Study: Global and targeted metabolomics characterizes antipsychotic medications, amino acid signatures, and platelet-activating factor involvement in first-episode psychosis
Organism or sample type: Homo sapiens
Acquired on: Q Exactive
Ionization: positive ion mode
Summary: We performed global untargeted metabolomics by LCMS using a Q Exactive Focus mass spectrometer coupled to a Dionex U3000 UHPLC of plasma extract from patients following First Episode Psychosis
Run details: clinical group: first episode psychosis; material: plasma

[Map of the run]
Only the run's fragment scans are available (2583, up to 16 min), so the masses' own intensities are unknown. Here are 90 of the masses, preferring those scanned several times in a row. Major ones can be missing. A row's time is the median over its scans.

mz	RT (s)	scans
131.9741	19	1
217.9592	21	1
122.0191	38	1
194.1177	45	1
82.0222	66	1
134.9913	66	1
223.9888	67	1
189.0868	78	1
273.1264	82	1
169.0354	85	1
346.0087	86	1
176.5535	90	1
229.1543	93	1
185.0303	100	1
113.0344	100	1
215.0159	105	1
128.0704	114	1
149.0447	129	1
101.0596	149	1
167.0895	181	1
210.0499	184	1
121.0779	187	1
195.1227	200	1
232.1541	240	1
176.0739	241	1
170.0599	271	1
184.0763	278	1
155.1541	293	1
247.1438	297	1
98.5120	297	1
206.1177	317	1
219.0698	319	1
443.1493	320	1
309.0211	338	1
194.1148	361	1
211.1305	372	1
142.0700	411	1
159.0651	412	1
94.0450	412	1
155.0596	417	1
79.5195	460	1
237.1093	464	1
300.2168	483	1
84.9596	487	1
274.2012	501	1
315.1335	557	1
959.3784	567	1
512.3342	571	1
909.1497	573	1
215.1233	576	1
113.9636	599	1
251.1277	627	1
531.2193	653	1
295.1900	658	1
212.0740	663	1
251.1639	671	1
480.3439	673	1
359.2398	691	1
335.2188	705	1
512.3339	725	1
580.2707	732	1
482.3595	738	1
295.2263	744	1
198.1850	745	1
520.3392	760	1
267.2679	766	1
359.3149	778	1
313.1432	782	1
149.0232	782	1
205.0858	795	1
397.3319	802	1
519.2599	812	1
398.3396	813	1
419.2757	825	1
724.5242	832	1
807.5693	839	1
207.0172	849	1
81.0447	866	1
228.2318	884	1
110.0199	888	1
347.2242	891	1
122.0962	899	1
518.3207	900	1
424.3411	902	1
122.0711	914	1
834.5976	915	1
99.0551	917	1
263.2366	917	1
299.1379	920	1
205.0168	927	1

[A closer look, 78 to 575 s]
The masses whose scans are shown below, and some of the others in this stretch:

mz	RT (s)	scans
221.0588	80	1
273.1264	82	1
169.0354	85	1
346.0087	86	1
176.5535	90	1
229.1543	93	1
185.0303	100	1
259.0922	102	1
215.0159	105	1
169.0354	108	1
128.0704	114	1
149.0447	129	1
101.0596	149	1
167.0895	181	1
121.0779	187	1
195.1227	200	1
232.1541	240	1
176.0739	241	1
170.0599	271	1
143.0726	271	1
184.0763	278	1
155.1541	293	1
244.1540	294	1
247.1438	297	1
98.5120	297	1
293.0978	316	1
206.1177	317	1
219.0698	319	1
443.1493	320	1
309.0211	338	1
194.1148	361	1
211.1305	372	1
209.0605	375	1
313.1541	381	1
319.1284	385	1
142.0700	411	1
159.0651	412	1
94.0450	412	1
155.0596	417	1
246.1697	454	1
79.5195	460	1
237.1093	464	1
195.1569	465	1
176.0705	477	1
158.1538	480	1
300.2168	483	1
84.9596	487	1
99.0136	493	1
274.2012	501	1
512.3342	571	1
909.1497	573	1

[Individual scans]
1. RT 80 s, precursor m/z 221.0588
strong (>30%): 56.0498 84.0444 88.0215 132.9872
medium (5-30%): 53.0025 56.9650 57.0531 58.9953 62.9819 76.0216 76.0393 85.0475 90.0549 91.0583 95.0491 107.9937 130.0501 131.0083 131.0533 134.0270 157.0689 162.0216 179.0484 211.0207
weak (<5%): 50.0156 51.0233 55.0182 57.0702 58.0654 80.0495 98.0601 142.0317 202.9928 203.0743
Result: Losses from the precursor: C2H2O to 179.0484. Ion C7H13N2O4S+, likely [M+H]+ of C7H12N2O4S; structure open.
Possible structures for C7H12N2O4S [M+H]+ (probability):
- CC(=O)SCC(N)C(=O)NCC(=O)O (in silico) 8%
- 2-[[(2R)-2-acetamido-3-sulfanylpropanoyl]amino]acetic acid, CC(=O)NC(CS)C(=O)NCC(=O)O 7%
- NC(CCSC=O)C(=O)NCC(=O)O (in silico) 6%
- other 79%

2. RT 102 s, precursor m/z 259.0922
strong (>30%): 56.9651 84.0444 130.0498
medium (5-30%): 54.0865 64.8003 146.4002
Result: Losses from the precursor: C5H7NO3 to 130.0498. The ion is C10H15N2O6+.

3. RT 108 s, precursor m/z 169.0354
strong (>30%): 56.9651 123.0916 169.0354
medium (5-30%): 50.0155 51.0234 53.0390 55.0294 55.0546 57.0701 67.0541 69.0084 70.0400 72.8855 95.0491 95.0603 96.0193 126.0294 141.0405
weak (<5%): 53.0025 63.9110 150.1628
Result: The ion is C5H5N4O3+.

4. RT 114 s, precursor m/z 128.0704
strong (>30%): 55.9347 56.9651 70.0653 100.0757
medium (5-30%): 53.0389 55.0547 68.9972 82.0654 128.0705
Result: Losses from the precursor: CO to 100.0757, CH2O2 to 82.0654. The ion is C6H10NO2+. May be an in-source fragment.

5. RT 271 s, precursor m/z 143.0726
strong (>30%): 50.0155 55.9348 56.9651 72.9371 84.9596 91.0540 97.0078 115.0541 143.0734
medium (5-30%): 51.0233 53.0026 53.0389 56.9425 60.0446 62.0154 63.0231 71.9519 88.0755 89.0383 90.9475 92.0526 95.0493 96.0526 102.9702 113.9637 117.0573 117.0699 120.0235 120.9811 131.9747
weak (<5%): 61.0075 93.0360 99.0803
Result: Fragments with one fitting formula: 115.0541 C9H7+, 89.0383 C7H5+, 53.0389 C4H5+, 51.0233 C4H3+. No formula scored well. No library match.

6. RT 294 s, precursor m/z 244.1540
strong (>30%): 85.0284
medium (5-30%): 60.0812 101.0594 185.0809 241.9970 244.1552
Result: Fragments are those of a acylcarnitine. Mass fits CAR 5:1, C12H21NO4, as [M+H]+. The chain is known only by its carbons and double bonds.

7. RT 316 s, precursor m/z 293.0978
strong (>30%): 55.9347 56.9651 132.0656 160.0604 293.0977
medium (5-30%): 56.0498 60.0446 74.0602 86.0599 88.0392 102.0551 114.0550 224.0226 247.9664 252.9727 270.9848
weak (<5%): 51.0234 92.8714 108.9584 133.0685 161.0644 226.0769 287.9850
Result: Likely EDTA, O=C(O)CN(CCN(CC(=O)O)CC(=O)O)CC(=O)O (C10H16N2O8, [M+H]+).
Possible structures for C10H16N2O8 [M+H]+ (probability):
- EDTA, O=C(O)CN(CCN(CC(=O)O)CC(=O)O)CC(=O)O 89%
- other 11%

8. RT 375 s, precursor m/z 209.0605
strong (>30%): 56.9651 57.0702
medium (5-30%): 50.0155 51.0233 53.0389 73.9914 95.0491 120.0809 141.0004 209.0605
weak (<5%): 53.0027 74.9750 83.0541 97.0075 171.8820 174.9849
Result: Fragments with one fitting formula: 120.0809 C8H10N+, 57.0702 C4H9+, 53.0389 C4H5+, 51.0233 C4H3+. No formula scored well. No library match.

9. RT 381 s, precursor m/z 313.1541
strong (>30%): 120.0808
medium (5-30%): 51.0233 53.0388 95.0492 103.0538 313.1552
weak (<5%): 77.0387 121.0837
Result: [M+H]+ of C18H20N2O3. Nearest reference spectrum Phe-Phe, NC(Cc1ccccc1)C(=O)NC(Cc1ccccc1)C(=O)O; the fit is partial, so an isomer is as likely.

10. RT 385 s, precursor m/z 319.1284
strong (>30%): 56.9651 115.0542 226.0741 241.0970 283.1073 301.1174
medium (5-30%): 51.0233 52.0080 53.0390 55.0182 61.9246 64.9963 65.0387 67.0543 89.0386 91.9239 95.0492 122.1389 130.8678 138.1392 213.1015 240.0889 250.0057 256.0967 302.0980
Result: Ion C16H19N2O5+, likely [M+H]+ of C16H18N2O5; structure open.
Possible structures for C16H18N2O5 [M+H]+ (probability):
- C=CC1=C(C)C(=O)NC1(O)C=C1NC(=O)C(CCC(=O)O)=C1C 7%
- C=CC1=C(C)C(O)(C=C2NC(=O)C(CCC(=O)O)=C2C)NC1=O 4%
- other 89%

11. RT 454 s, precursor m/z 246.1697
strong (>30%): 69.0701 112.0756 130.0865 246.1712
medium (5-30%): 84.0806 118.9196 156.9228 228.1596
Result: The ion is C12H24NO4+.

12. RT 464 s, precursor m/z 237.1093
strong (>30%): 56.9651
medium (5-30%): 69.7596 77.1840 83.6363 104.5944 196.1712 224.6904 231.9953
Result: Tentative composition C11H18NaO4+. This ion alone may not settle the call. Much of the strong signal is not assigned to this ion.

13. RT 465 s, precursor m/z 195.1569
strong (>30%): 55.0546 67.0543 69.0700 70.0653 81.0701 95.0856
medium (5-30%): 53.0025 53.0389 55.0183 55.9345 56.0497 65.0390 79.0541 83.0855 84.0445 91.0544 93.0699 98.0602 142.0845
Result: The ion is C12H20NO+. The selected precursor is its M+1 isotope peak.

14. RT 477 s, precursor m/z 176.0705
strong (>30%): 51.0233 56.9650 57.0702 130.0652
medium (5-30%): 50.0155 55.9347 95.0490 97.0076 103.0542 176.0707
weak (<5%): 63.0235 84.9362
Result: Ion C10H10NO2+, likely [M+H]+ of C10H9NO2; structure open.
Possible structures for C10H9NO2 [M+H]+ (probability):
- Indole-3-acetic acid, O=C(O)Cc1c[nH]c2ccccc12 39%
- other 61%

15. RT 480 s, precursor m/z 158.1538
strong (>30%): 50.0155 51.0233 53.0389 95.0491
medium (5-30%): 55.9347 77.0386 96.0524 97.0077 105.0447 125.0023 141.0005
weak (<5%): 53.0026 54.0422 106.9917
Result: Tentative composition C9H20NO+. The call may need more than this one scan. Much of the strong signal is not assigned to this ion.

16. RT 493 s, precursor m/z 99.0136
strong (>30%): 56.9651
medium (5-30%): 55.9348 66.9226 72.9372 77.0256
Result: Likely inorganic or metal-containing ion.

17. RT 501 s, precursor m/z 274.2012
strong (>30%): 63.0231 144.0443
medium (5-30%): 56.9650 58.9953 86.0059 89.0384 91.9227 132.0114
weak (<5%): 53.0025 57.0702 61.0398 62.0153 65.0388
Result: Fragments with one fitting formula: 63.0231 C5H3+. No formula scored well. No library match.

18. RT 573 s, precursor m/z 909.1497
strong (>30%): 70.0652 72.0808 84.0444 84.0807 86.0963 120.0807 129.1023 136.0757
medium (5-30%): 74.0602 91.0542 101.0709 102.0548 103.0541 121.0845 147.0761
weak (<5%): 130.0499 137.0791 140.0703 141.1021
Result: Fragments with one fitting formula: 120.0807 C8H10N+, 86.0963 C5H12N+, 84.0807 C5H10N+, 72.0808 C4H10N+, 70.0652 C4H8N+. Commonly read as 120.0807 (phenylalanine immonium), 86.0963 (leucine or isoleucine immonium), 84.0807 (lysine or pipecolate immonium), though other structures fit. No formula scored well. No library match.

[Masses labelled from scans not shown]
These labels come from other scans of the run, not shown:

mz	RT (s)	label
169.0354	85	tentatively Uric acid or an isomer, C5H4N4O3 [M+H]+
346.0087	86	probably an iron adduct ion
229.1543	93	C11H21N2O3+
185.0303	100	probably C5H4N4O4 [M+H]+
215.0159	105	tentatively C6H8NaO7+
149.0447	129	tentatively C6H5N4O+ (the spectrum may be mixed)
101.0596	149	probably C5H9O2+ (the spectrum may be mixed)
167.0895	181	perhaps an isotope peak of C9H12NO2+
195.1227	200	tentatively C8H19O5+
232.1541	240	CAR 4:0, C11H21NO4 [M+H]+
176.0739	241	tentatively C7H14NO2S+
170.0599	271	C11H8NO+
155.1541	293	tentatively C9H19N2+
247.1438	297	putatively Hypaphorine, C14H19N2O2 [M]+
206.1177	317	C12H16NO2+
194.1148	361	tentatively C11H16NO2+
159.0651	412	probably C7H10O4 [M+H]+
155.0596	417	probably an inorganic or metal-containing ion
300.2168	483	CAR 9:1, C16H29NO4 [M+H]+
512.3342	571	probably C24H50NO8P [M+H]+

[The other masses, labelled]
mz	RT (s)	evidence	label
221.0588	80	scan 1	probably C7H12N2O4S [M+H]+
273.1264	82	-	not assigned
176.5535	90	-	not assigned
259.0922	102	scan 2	C10H15N2O6+
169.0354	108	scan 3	probably C5H5N4O3+
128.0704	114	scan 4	probably C6H10NO2+
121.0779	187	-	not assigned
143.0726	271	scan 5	not assigned
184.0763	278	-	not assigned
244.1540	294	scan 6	CAR 5:1, C12H21NO4 [M+H]+
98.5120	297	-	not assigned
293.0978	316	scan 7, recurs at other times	likely EDTA, C10H16N2O8 [M+H]+, usually a lab contaminant (perhaps background, or a peak's tail)
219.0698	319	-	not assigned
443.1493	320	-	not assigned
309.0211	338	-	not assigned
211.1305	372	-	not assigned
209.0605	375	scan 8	not assigned
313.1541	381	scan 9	tentatively Phe-Phe or an isomer, C18H20N2O3 [M+H]+
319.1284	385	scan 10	probably C16H18N2O5 [M+H]+
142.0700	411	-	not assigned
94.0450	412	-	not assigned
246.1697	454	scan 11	C12H24NO4+
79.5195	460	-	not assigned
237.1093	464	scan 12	tentatively C11H18NaO4+ (the spectrum may be mixed)
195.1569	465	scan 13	perhaps an isotope peak of C12H20NO+
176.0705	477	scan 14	probably C10H9NO2 [M+H]+
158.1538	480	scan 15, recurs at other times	tentatively C9H20NO+ (the spectrum may be mixed) (perhaps background, or a peak's tail)
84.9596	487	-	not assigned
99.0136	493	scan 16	probably an inorganic or metal-containing ion
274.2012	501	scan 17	not assigned
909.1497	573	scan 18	not assigned